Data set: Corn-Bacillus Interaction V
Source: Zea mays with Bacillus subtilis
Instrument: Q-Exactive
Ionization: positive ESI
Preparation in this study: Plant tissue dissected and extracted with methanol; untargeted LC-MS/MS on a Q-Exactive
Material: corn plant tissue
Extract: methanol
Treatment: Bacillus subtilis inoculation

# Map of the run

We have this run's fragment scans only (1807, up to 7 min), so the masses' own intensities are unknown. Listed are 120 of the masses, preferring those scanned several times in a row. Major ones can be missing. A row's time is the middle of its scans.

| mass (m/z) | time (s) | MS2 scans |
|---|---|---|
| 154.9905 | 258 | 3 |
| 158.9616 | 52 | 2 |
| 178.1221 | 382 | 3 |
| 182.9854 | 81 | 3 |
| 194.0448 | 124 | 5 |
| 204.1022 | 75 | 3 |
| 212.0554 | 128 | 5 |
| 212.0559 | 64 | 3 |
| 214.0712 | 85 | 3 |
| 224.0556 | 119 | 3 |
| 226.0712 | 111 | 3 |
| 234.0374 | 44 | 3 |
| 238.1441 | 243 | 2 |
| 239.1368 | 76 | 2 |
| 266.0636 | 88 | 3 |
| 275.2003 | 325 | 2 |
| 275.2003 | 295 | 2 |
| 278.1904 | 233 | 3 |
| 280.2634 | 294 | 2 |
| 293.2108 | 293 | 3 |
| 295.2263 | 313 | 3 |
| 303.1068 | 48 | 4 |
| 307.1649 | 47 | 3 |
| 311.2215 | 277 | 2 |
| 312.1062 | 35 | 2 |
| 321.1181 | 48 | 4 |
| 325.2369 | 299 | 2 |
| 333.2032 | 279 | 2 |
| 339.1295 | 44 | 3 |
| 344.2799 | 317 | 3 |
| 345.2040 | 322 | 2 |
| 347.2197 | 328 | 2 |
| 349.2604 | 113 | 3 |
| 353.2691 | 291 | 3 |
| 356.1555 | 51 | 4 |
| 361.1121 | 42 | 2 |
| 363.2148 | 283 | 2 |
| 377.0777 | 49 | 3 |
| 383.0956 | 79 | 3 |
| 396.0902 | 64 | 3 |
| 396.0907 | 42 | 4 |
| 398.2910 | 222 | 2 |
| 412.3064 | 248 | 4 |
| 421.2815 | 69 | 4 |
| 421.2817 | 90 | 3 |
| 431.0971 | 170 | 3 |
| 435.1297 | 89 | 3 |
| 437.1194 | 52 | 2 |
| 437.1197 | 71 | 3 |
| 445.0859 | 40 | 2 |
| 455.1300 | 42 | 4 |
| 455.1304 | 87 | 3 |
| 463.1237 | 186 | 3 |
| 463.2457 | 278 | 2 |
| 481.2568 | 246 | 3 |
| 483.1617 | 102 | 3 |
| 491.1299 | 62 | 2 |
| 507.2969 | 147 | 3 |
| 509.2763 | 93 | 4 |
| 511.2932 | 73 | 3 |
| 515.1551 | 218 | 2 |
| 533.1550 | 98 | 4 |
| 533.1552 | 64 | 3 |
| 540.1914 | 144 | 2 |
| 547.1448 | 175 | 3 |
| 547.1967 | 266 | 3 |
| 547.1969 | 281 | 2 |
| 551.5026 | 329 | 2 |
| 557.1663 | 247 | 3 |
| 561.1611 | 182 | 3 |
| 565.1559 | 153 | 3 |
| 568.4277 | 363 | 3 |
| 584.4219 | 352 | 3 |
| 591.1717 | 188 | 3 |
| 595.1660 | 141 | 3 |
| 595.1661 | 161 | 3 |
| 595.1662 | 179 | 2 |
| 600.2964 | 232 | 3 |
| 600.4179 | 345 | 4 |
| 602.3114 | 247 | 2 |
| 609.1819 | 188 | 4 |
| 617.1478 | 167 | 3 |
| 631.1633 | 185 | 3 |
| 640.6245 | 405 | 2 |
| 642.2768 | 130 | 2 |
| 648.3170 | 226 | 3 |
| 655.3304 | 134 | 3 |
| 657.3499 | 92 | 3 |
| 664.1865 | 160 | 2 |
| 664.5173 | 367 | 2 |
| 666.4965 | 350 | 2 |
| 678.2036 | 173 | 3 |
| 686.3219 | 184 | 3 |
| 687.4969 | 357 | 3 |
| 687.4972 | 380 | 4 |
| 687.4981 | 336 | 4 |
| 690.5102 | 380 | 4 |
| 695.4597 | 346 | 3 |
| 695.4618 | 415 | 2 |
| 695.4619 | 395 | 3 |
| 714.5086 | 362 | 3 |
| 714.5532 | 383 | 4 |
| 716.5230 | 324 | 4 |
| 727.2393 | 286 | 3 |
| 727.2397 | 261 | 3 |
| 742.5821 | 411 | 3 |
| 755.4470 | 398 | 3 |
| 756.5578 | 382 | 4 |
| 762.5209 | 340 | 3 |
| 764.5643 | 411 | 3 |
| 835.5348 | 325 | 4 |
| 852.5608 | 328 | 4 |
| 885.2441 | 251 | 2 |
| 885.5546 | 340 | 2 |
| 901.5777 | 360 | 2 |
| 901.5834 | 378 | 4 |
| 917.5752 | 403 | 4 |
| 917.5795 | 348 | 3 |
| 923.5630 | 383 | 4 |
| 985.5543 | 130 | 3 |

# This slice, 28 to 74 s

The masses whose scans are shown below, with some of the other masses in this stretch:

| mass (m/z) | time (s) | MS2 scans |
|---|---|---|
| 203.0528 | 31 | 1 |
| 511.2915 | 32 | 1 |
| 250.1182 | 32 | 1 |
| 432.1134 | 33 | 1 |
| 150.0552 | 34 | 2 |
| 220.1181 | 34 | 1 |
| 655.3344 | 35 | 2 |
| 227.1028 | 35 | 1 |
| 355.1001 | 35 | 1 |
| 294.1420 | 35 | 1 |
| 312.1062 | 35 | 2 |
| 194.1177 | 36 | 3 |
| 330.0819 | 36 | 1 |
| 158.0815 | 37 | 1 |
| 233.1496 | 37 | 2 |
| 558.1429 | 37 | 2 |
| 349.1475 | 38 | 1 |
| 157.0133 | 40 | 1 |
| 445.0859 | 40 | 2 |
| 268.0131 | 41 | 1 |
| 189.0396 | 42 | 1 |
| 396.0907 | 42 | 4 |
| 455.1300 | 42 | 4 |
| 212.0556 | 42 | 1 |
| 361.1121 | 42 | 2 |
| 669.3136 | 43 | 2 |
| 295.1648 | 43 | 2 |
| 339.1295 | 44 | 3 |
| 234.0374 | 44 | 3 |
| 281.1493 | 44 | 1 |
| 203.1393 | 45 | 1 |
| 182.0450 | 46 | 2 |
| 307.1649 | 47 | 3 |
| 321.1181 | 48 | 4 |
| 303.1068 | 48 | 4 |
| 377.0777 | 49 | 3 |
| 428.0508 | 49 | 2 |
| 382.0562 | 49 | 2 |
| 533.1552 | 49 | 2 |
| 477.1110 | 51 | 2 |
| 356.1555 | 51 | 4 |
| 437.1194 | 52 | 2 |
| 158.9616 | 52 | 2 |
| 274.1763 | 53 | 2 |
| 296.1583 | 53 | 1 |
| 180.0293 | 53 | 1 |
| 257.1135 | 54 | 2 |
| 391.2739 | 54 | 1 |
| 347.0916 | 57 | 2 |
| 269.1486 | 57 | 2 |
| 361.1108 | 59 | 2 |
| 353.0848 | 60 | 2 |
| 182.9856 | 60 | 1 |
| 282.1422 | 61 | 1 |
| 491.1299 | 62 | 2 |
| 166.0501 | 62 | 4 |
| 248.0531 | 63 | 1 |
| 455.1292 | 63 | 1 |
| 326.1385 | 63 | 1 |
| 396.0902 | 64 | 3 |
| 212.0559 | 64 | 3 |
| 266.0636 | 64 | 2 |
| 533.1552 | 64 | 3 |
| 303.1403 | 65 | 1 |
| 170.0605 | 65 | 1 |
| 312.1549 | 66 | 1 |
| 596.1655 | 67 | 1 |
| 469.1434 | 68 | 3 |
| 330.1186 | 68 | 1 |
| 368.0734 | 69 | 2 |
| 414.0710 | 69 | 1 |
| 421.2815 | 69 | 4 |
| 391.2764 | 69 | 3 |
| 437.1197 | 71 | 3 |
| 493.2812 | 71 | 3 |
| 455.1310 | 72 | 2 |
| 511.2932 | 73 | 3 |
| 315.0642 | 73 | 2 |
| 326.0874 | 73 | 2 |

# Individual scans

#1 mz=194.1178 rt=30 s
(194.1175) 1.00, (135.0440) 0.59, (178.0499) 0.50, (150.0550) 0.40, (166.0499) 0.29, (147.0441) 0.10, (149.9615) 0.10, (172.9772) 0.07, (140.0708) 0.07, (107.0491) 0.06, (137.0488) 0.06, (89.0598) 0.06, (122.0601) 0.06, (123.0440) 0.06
Composition C11H16NO2+; not identified further.
Peaks:
107.0491 = C7H7O+ (loss of C4H9NO)
122.0601 = C7H8NO+ (loss of C4H8O)
123.0440 = C7H7O2+ (loss of C4H9N)
135.0440 = C8H7O2+ (loss of C3H9N)
140.0708 = C7H10NO2+ (loss of C4H6)
150.0550 = C8H8NO2+ (loss of C3H8)
194.1175 = C11H16NO2+ (precursor)

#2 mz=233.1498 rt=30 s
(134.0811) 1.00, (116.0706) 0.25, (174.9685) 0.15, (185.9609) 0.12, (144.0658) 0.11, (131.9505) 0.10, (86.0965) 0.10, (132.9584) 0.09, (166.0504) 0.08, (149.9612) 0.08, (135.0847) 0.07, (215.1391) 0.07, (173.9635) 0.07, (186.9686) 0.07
Likely formula C10H20N2O4 ([M+H]+, ion C10H21N2O4+).
Peaks:
86.0965 = C5H12N+ (loss of C5H9NO4)
116.0706 = C5H10NO2+ (loss of C5H11NO2)
134.0811 = C5H12NO3+ (loss of C5H9NO)
144.0658 = C6H10NO3+ (loss of C4H11NO)
215.1391 = C10H19N2O3+ (loss of H2O)

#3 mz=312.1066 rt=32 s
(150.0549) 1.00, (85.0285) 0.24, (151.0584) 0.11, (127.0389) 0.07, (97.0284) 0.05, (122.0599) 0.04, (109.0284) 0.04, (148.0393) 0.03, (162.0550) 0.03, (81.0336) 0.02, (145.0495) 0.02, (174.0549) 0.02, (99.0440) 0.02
Ion formula probably C14H18NO7+. Another ion of the same compound would help confirm this.
Peaks:
85.0285 = C4H5O2+
97.0284 = C5H5O2+
122.0599 = C7H8NO+ (loss of C7H10O6)
127.0389 = C6H7O3+ (loss of C8H11NO4)
150.0549 = C8H8NO2+ (loss of C6H10O5)

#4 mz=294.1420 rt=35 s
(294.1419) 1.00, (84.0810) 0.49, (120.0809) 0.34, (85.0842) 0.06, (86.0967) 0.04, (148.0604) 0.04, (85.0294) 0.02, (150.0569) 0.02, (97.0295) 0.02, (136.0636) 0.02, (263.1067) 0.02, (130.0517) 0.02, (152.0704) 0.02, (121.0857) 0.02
Small ions: 120.0809 C8H10N+, 86.0967 C5H12N+, 84.0810 C5H10N+. Often a marker: 120.0809 (phenylalanine immonium), 84.0810 (lysine or pipecolate immonium); isomers are possible. Formula: undetermined. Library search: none.

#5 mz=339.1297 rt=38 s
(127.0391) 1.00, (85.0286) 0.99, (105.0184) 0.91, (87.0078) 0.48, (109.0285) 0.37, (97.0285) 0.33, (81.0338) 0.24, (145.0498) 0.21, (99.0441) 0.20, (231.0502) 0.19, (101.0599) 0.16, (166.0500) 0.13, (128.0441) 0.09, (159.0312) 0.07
Likely formula C13H22O10 ([M+H]+, ion C13H23O10+).
Peaks:
81.0338 = C5H5O+
85.0286 = C4H5O2+
87.0078 = C3H3O3+
97.0285 = C5H5O2+
99.0441 = C5H7O2+
101.0599 = C5H9O2+
105.0184 = C3H5O4+
109.0285 = C6H5O2+
127.0391 = C6H7O3+
145.0498 = C6H9O4+ (loss of C7H14O6)

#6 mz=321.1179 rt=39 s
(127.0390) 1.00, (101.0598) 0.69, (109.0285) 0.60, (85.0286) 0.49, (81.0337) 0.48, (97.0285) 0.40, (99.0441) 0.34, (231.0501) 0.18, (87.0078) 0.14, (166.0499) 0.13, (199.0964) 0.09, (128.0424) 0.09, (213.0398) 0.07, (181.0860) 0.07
Appears at about the same time as scan 5, and the two masses fit one molecule, C13H22O10, as [M+H]+ there and [M+H-H2O]+ here. The ion is then C13H21O9+.
Peaks:
81.0337 = C5H5O+
85.0286 = C4H5O2+
87.0078 = C3H3O3+
97.0285 = C5H5O2+
99.0441 = C5H7O2+
101.0598 = C5H9O2+
109.0285 = C6H5O2+
127.0390 = C6H7O3+ (loss of C7H14O6)
181.0860 = C10H13O3+ (loss of C3H8O6)
199.0964 = C10H15O4+ (loss of C3H6O5)
231.0501 = C9H11O7+ (loss of C4H10O2)

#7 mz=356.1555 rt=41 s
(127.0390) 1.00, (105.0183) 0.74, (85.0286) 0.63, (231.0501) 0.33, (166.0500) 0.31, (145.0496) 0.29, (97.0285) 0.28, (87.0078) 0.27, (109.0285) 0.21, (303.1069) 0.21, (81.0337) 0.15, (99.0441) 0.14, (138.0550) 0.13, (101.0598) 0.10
Composition C13H26NO10+; not identified further.
Peaks:
81.0337 = C5H5O+
85.0286 = C4H5O2+
87.0078 = C3H3O3+
97.0285 = C5H5O2+
99.0441 = C5H7O2+
101.0598 = C5H9O2+
105.0183 = C3H5O4+
109.0285 = C6H5O2+
127.0390 = C6H7O3+
145.0496 = C6H9O4+
166.0500 = C8H8NO3+
303.1069 = C13H19O8+ (loss of 2 H2O + NH3)

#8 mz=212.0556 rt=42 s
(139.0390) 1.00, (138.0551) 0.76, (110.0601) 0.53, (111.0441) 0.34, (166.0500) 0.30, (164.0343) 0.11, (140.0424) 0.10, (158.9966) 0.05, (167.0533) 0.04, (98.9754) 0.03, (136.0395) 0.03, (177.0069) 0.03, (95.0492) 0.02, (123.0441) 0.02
Likely DIMBOA, COc1ccc2c(c1)OC(O)C(=O)N2O (C9H9NO5, [M+H]+).
Peaks:
110.0601 = C6H8NO+ (loss of C3H2O4)
111.0441 = C6H7O2+ (loss of C3H3NO3)
138.0551 = C7H8NO2+ (loss of C2H2O3)
139.0390 = C7H7O3+ (loss of C2H3NO2)
164.0343 = C8H6NO3+ (loss of CH4O2)
166.0500 = C8H8NO3+ (loss of CH2O2)
Candidates for C9H9NO5 [M+H]+, with the chance of each:
DIMBOA, COc1ccc2c(c1)OC(O)C(=O)N2O 74%
2,5-dihydroxy-7-methoxy-4H-1,4-benzoxazin-3-one, COc1cc(O)c2c(c1)OC(O)C(=O)N2 3%
none of these 23%

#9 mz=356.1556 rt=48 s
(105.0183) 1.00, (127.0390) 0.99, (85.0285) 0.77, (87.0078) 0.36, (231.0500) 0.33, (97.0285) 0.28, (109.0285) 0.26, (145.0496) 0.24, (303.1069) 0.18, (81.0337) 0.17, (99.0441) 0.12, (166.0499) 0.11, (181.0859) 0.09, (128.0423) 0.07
Likely formula C13H22O10 ([M+NH4]+, ion C13H26NO10+).
Peaks:
81.0337 = C5H5O+
85.0285 = C4H5O2+
87.0078 = C3H3O3+
97.0285 = C5H5O2+
99.0441 = C5H7O2+
105.0183 = C3H5O4+
109.0285 = C6H5O2+
127.0390 = C6H7O3+
145.0496 = C6H9O4+
166.0499 = C8H8NO3+
181.0859 = C10H13O3+
303.1069 = C13H19O8+ (loss of 2 H2O + NH3)

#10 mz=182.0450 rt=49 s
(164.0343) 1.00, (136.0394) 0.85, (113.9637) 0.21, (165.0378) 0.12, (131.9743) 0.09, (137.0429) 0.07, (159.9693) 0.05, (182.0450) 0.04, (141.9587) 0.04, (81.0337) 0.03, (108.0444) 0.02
[M+H]+ of C8H7NO4. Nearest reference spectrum DIBOA, O=C1C(O)Oc2ccccc2N1O; the fit is partial, so an isomer is as likely. (Benzoxazines).
Peaks:
108.0444 = C6H6NO+ (loss of C2H2O3)
136.0394 = C7H6NO2+ (loss of CH2O2)
164.0343 = C8H6NO3+ (loss of H2O)
182.0450 = C8H8NO4+ (precursor)

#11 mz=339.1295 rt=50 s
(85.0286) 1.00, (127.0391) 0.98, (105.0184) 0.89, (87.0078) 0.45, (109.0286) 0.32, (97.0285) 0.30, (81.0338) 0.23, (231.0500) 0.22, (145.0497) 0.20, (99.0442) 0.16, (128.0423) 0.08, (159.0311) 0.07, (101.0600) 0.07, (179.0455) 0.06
Likely formula C13H22O10 ([M+H]+, ion C13H23O10+).
Peaks:
81.0338 = C5H5O+
85.0286 = C4H5O2+
87.0078 = C3H3O3+
97.0285 = C5H5O2+
99.0442 = C5H7O2+
101.0600 = C5H9O2+
105.0184 = C3H5O4+
109.0286 = C6H5O2+
127.0391 = C6H7O3+
145.0497 = C6H9O4+ (loss of C7H14O6)

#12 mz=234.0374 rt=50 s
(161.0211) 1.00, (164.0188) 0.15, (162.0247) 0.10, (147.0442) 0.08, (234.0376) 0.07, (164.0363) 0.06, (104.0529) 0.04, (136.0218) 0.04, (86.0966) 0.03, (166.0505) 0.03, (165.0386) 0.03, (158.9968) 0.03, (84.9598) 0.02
Comes out with scan 8, and together they fit one molecule, C9H9NO5, as [M+H]+ there and [M+Na]+ here. So this ion is probably C9H9NNaO5+.
Peaks:
147.0442 = C9H7O2+ (loss of H2NNaO3)
161.0211 = C7H6NaO3+ (loss of C2H3NO2)
234.0376 = C9H9NNaO5+ (precursor)

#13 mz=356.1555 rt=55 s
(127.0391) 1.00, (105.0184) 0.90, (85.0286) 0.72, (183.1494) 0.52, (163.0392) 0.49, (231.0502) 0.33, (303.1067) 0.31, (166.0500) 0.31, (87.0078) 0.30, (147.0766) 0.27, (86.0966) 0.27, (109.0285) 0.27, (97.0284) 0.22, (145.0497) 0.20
Composition C13H26NO10+; not identified further.
Peaks:
85.0286 = C4H5O2+
87.0078 = C3H3O3+
97.0284 = C5H5O2+
105.0184 = C3H5O4+
109.0285 = C6H5O2+
127.0391 = C6H7O3+
145.0497 = C6H9O4+
163.0392 = C9H7O3+
166.0500 = C8H8NO3+
303.1067 = C13H19O8+ (loss of 2 H2O + NH3)

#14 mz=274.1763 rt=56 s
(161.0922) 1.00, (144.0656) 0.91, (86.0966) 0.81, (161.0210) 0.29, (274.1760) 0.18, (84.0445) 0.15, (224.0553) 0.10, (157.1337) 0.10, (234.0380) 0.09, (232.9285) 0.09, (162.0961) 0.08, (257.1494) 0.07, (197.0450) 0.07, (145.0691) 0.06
Likely formula C12H23N3O4 ([M+H]+, ion C12H24N3O4+).
Peaks:
84.0445 = C4H6NO+ (loss of C8H18N2O3)
86.0966 = C5H12N+ (loss of C7H12N2O4)
144.0656 = C6H10NO3+ (loss of C6H14N2O)
157.1337 = C8H17N2O+ (loss of C4H7NO3)
161.0922 = C6H13N2O3+ (loss of C6H11NO)
257.1494 = C12H21N2O4+ (loss of NH3)
274.1760 = C12H24N3O4+ (precursor)
Candidates for C12H23N3O4 [M+H]+, with the chance of each:
COC(=O)C(CCC(N)=O)NC(=O)C(N)CC(C)C (in silico) 13%
CCC(C)C(N)C(=O)NC(CCC(N)=O)C(=O)OC (in silico) 5%
none of these 82%

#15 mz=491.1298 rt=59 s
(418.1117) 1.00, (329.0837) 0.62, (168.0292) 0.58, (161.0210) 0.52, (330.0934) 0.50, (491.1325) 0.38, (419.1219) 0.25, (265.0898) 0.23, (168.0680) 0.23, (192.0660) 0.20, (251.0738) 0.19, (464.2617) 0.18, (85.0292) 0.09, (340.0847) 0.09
Small ions: 85.0292 C4H5O2+. Formula: undetermined. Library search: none.

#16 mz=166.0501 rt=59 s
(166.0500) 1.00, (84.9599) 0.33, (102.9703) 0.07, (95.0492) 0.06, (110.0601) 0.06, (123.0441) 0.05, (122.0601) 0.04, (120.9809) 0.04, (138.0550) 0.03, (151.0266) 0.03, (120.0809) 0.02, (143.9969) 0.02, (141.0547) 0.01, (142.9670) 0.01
Probably not a sample metabolite as such: calcium adduct ion, CaC2H12N3O3+.

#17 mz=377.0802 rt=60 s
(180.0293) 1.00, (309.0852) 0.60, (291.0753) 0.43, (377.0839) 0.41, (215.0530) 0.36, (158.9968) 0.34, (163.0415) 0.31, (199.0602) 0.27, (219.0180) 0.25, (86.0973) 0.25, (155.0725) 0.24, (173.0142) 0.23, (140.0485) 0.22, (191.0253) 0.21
Small ions: 86.0973 C5H12N+. Often a marker: 86.0973 (leucine or isoleucine immonium); isomers are possible. Formula: undetermined. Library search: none.

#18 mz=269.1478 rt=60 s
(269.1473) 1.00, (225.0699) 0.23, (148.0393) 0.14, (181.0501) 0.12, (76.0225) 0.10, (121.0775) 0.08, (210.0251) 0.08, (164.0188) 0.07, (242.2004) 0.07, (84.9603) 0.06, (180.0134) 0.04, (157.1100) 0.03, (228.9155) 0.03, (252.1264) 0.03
Composition C11H22N2NaO4+; not identified further. Another ion of the same compound would help confirm this.

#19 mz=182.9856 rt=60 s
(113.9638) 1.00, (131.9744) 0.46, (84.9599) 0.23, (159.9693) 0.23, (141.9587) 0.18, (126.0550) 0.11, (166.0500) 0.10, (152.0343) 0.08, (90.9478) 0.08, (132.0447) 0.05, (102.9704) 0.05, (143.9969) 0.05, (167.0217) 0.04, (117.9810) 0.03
Reads as inorganic or metal-containing ion.

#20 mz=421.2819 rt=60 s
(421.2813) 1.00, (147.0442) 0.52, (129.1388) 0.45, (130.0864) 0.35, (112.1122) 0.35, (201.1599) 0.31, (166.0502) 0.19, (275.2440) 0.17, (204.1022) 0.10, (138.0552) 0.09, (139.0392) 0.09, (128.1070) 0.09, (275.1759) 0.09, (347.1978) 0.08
Likely formula C22H36N4O4 ([M+H]+, ion C22H37N4O4+).
Peaks:
112.1122 = C7H14N+
128.1070 = C7H14NO+
129.1388 = C7H17N2+
130.0864 = C6H12NO2+
138.0552 = C7H8NO2+
139.0392 = C7H7O3+
147.0442 = C9H7O2+
166.0502 = C8H8NO3+
201.1599 = C10H21N2O2+
204.1022 = C12H14NO2+
275.1759 = C16H23N2O2+ (loss of C6H14N2O2)
275.2440 = C13H31N4O2+ (loss of C9H6O2)
347.1978 = C19H27N2O4+ (loss of C3H10N2)
421.2813 = C22H37N4O4+ (precursor)

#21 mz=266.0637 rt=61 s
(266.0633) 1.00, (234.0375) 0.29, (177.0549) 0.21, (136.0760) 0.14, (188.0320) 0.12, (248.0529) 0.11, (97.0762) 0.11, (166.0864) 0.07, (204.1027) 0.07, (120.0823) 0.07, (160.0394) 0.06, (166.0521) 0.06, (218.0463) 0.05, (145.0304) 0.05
Ion formula probably C10H13NNaO6+.
Peaks:
136.0760 = C8H10NO+ (loss of C2H3NaO5)
160.0394 = C9H6NO2+
177.0549 = C10H9O3+
188.0320 = C8H7NNaO3+ (loss of C2H6O3)
234.0375 = C9H9NNaO5+ (loss of CH4O)
248.0529 = C10H11NNaO5+ (loss of H2O)
266.0633 = C10H13NNaO6+ (precursor)

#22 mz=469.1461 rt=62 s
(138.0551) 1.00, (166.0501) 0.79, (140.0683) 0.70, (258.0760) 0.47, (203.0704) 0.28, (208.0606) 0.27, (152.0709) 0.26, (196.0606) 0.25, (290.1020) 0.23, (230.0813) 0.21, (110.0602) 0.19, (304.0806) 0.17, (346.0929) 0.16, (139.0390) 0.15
Small ions: 152.0709 C8H10NO2+, 139.0390 C7H7O3+, 138.0551 C7H8NO2+, 110.0602 C6H8NO+. Formula: undetermined. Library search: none.

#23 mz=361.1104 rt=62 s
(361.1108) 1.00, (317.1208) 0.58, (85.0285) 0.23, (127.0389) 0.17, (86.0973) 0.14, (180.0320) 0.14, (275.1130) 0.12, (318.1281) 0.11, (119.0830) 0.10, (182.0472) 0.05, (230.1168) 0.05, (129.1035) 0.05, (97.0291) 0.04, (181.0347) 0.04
Losses from the precursor: CO2 to 317.1208. Small ions: 97.0291 C5H5O2+, 86.0973 C5H12N+, 85.0285 C4H5O2+. Often a marker: 86.0973 (leucine or isoleucine immonium); isomers are possible. Formula: undetermined. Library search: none.

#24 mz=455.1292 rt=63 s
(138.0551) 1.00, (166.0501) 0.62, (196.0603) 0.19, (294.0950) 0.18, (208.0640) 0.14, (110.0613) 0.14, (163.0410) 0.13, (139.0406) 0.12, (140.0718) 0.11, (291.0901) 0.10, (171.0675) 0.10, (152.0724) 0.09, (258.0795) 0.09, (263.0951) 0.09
Small ions: 138.0551 C7H8NO2+. Formula: undetermined. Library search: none.

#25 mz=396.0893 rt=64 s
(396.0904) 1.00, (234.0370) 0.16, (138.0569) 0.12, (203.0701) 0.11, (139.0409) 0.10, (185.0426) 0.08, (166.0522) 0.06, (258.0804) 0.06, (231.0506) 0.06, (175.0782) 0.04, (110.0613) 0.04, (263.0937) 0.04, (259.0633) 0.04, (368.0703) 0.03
Likely formula C15H19NO10 ([M+Na]+, ion C15H19NNaO10+). This scan alone may not settle the call.
Peaks:
185.0426 = C6H10NaO5+
203.0701 = C12H11O3+ (loss of C3H8NNaO7)
231.0506 = C9H11O7+ (loss of C6H8NNaO3)
234.0370 = C9H9NNaO5+ (loss of C6H10O5)
368.0703 = C14H17NaO10+•
396.0904 = C15H19NNaO10+ (precursor)
Candidates for C15H19NO10 [M+Na]+, with the chance of each:
DIMBOA + O-Hex, COc1ccc2c(c1)OC(OC1OC(CO)C(O)C(O)C1O)C(=O)N2O 35%
COC(=O)CC(C=CC(=O)O)=C(C#N)OC1OC(CO)C(O)C(O)C1O 5%
none of these 60%

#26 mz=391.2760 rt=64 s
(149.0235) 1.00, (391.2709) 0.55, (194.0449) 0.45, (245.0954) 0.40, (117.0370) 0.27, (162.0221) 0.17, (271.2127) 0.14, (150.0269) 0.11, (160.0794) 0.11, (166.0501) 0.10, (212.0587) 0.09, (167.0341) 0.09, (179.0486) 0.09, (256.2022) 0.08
Formula: undetermined. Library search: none.

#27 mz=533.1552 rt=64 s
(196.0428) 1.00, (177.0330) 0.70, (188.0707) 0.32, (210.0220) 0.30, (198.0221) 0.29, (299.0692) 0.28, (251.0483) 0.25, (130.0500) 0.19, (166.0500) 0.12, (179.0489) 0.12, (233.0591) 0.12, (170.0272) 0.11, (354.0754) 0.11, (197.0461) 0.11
Likely formula C20H28N4O11S ([M+H]+, ion C20H29N4O11S+). Likely class: Carboxylic acids and derivatives.
Peaks:
130.0500 = C5H8NO3+
166.0500 = C8H8NO3+
170.0272 = C7H8NO2S+
188.0707 = C11H10NO2+
196.0428 = C9H10NO2S+
198.0221 = C8H8NO3S+
210.0220 = C9H8NO3S+
299.0692 = C12H15N2O5S+
354.0754 = C14H16N3O6S+ (loss of C6H13NO5)

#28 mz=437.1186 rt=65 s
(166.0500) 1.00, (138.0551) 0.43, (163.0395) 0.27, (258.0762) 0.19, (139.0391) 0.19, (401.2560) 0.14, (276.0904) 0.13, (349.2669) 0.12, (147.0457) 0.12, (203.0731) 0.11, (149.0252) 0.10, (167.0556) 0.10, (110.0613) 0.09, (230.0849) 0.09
Small ions: 139.0391 C7H7O3+, 138.0551 C7H8NO2+. Formula: undetermined. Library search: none.

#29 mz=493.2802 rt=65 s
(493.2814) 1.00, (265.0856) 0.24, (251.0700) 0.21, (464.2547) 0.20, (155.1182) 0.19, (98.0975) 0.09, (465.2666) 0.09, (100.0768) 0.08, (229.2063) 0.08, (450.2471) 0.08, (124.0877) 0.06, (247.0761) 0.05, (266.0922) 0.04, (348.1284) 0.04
Likely formula C28H36N4O4 ([M+H]+, ion C28H37N4O4+).
Peaks:
98.0975 = C6H12N+
100.0768 = C5H10NO+
124.0877 = C6H10N3+
155.1182 = C8H15N2O+
247.0761 = C17H11O2+
251.0700 = C16H11O3+
265.0856 = C17H13O3+
266.0922 = C15H12N3O2+
464.2547 = C27H34N3O4+ (loss of CH3N)
493.2814 = C28H37N4O4+ (precursor)
Candidates for C28H36N4O4 [M+H]+, with the chance of each:
O=C1C2c3cc(ccc3OC2c2ccc(O)cc2)C2CC(O)=NCCCN1CCCCNCCCN2 35%
O=C1CC2NCCCNCCCCN(CCCN1)C(=O)C=Cc1ccc(O)c(c1)Oc1ccc2cc1 6%
O=C1CC2NCCCNCCCCN(CCCN1)C(=O)C1c3c(cccc32)OC1c1ccc(O)cc1 5%
none of these 54%

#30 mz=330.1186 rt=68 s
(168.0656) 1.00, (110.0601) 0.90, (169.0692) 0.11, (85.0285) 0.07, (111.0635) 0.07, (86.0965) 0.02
Composition C14H20NO8+; not identified further. Likely class: Organooxygen compounds.
Peaks:
85.0285 = C4H5O2+
110.0601 = C6H8NO+
168.0656 = C8H10NO3+ (loss of C6H10O5)

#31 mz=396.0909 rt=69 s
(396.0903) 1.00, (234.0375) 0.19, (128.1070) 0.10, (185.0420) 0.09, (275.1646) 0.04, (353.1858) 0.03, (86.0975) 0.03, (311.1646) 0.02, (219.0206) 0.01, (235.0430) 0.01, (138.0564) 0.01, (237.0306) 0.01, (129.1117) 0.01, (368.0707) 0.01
Likely formula C15H19NO10 ([M+Na]+, ion C15H19NNaO10+).
Peaks:
86.0975 = C5H12N+
128.1070 = C7H14NO+
185.0420 = C6H10NaO5+
234.0375 = C9H9NNaO5+ (loss of C6H10O5)
396.0903 = C15H19NNaO10+ (precursor)
Candidates for C15H19NO10 [M+Na]+, with the chance of each:
DIMBOA + O-Hex, COc1ccc2c(c1)OC(OC1OC(CO)C(O)C(O)C1O)C(=O)N2O 47%
COC(=O)CC(C=CC(=O)O)=C(C#N)OC1OC(CO)C(O)C(O)C1O 7%
none of these 46%

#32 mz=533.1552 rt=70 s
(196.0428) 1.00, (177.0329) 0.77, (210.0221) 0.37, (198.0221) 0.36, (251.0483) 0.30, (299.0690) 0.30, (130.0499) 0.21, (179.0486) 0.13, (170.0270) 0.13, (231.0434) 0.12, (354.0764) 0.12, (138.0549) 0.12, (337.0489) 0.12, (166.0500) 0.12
Likely formula C20H28N4O11S ([M+H]+, ion C20H29N4O11S+). Likely class: Carboxylic acids and derivatives.
Peaks:
130.0499 = C5H8NO3+
138.0549 = C7H8NO2+
166.0500 = C8H8NO3+
170.0270 = C7H8NO2S+
196.0428 = C9H10NO2S+
198.0221 = C8H8NO3S+
210.0221 = C9H8NO3S+
299.0690 = C12H15N2O5S+
337.0489 = C14H13N2O6S+ (loss of C6H16N2O5)

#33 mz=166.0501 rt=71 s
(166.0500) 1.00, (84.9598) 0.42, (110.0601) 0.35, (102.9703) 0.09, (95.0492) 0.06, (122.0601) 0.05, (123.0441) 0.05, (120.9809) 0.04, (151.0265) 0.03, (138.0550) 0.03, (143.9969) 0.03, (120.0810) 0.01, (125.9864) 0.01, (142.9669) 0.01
Composition C8H8NO3+; not identified further. May be an in-source fragment.

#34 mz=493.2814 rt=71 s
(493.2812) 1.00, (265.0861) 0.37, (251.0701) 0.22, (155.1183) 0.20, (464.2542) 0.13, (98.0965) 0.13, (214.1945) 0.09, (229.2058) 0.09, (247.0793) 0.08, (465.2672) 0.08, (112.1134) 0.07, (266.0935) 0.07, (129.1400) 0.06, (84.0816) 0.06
Likely formula C28H36N4O4 ([M+H]+, ion C28H37N4O4+).
Peaks:
84.0816 = C5H10N+
98.0965 = C6H12N+
155.1183 = C8H15N2O+
251.0701 = C16H11O3+
265.0861 = C17H13O3+
266.0935 = C15H12N3O2+
464.2542 = C27H34N3O4+ (loss of CH3N)
493.2812 = C28H37N4O4+ (precursor)
Candidates for C28H36N4O4 [M+H]+, with the chance of each:
O=C1C2c3cc(ccc3OC2c2ccc(O)cc2)C2CC(O)=NCCCN1CCCCNCCCN2 35%
O=C1CC2NCCCNCCCCN(CCCN1)C(=O)C=Cc1ccc(O)c(c1)Oc1ccc2cc1 6%
O=C1CC2NCCCNCCCCN(CCCN1)C(=O)C1c3c(cccc32)OC1c1ccc(O)cc1 5%
none of these 54%

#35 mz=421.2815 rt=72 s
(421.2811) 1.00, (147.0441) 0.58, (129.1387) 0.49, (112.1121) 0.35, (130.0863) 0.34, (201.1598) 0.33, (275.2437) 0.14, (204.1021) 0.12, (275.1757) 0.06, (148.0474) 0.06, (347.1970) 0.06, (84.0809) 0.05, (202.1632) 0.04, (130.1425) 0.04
Likely formula C22H36N4O4 ([M+H]+, ion C22H37N4O4+).
Peaks:
84.0809 = C5H10N+
112.1121 = C7H14N+
129.1387 = C7H17N2+
130.0863 = C6H12NO2+
147.0441 = C9H7O2+
201.1598 = C10H21N2O2+
204.1021 = C12H14NO2+
275.1757 = C16H23N2O2+ (loss of C6H14N2O2)
275.2437 = C13H31N4O2+ (loss of C9H6O2)
347.1970 = C19H27N2O4+ (loss of C3H10N2)
421.2811 = C22H37N4O4+ (precursor)

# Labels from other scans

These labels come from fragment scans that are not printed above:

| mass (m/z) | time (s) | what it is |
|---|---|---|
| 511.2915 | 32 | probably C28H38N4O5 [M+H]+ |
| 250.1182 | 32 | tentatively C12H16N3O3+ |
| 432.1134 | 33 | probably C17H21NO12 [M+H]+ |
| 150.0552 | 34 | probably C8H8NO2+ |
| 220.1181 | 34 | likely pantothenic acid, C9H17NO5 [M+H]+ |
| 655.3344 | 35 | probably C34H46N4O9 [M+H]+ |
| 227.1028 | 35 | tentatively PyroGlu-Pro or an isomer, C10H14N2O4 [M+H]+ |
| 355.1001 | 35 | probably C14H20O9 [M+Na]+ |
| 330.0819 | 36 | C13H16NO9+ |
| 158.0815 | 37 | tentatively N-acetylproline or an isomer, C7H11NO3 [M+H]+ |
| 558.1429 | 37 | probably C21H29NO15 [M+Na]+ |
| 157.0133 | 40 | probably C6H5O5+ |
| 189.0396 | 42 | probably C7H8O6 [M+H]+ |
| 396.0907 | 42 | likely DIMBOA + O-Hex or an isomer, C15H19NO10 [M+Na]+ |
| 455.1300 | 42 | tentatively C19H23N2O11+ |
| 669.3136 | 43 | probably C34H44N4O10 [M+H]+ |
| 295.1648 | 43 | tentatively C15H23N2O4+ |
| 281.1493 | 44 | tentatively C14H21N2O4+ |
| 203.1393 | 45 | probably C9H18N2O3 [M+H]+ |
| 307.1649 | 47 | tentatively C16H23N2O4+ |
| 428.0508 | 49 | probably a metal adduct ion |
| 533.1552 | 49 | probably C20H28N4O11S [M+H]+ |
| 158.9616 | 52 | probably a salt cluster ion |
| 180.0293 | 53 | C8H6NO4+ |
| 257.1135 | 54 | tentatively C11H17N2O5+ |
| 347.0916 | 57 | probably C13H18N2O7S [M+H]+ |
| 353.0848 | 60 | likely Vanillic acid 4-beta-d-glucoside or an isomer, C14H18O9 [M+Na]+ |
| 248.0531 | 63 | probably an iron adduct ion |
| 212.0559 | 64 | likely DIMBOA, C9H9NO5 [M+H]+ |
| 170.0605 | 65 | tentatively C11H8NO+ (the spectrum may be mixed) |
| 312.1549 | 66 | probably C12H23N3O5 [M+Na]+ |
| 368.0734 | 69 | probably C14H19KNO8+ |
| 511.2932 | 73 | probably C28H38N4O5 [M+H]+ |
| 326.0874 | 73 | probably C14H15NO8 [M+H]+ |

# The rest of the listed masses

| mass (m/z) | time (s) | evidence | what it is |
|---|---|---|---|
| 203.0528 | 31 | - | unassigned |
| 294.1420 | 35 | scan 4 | unassigned |
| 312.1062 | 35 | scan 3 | tentatively C14H18NO7+ |
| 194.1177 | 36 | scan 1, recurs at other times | C11H16NO2+ (perhaps background, or a peak's tail) |
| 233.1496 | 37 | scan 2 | probably C10H20N2O4 [M+H]+ |
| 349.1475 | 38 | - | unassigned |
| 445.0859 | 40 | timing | probably [2M+Na]+ of the molecule that gives 212.0556 (likely DIMBOA) |
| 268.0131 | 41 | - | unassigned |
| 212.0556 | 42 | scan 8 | likely DIMBOA, C9H9NO5 [M+H]+ |
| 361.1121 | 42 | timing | probably [M+Na]+ of the molecule that gives 339.1295 (C13H22O10) |
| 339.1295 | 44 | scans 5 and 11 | probably C13H22O10 [M+H]+ |
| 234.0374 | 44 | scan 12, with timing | probably [M+Na]+ of the molecule that gives 212.0556 (likely DIMBOA) |
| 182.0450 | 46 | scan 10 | tentatively DIBOA or an isomer, C8H7NO4 [M+H]+ |
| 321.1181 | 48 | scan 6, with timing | probably [M+H-H2O]+ of the molecule that gives 339.1295 (C13H22O10) |
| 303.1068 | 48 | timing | probably [M+H-2H2O]+ of the molecule that gives 356.1555 (C13H22O10) |
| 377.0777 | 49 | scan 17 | unassigned |
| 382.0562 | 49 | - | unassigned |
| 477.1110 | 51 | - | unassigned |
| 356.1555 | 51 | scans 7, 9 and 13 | probably C13H22O10 [M+NH4]+ |
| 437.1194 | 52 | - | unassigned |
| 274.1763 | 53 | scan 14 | probably C12H23N3O4 [M+H]+ |
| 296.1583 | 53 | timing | probably [M+Na]+ of the molecule that gives 274.1763 (C12H23N3O4) |
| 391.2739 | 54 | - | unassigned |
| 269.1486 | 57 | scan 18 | probably C11H22N2NaO4+ |
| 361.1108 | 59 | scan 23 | unassigned |
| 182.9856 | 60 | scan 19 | probably an inorganic or metal-containing ion |
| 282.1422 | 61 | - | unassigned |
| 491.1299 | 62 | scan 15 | unassigned |
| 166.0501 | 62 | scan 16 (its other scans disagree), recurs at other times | probably a calcium adduct ion (perhaps background, or a peak's tail) |
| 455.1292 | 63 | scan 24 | unassigned |
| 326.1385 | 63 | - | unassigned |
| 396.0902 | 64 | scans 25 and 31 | probably C15H19NO10 [M+Na]+ |
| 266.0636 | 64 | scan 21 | tentatively C10H13NNaO6+ |
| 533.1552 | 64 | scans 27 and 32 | probably C20H28N4O11S [M+H]+ |
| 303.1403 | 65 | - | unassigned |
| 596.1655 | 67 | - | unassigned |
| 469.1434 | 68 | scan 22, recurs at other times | unassigned (perhaps background, or a peak's tail) |
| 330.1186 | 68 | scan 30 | C14H20NO8+ |
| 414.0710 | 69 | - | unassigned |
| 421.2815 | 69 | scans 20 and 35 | probably C22H36N4O4 [M+H]+ |
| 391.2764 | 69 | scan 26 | unassigned |
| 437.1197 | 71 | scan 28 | unassigned |
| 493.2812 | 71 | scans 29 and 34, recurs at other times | probably C28H36N4O4 [M+H]+ (perhaps background, or a peak's tail) |
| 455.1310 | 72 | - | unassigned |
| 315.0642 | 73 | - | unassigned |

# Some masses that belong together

- At 42 s, 3 masses probably come from one molecule, likely DIMBOA (C9H9NO5): 212.0556 [M+H]+, 234.0374 [M+Na]+ and 445.0859 [2M+Na]+.
- At 44 s, 3 masses probably come from one molecule, C13H22O10: 339.1295 [M+H]+, 361.1121 [M+Na]+ and 321.1181 [M+H-H2O]+.
- At 51 s, 2 masses probably come from one molecule, C13H22O10: 356.1555 [M+NH4]+ and 303.1068 [M+H-2H2O]+.
- At 53 s, 2 masses probably come from one molecule, C12H23N3O4: 274.1763 [M+H]+ and 296.1583 [M+Na]+.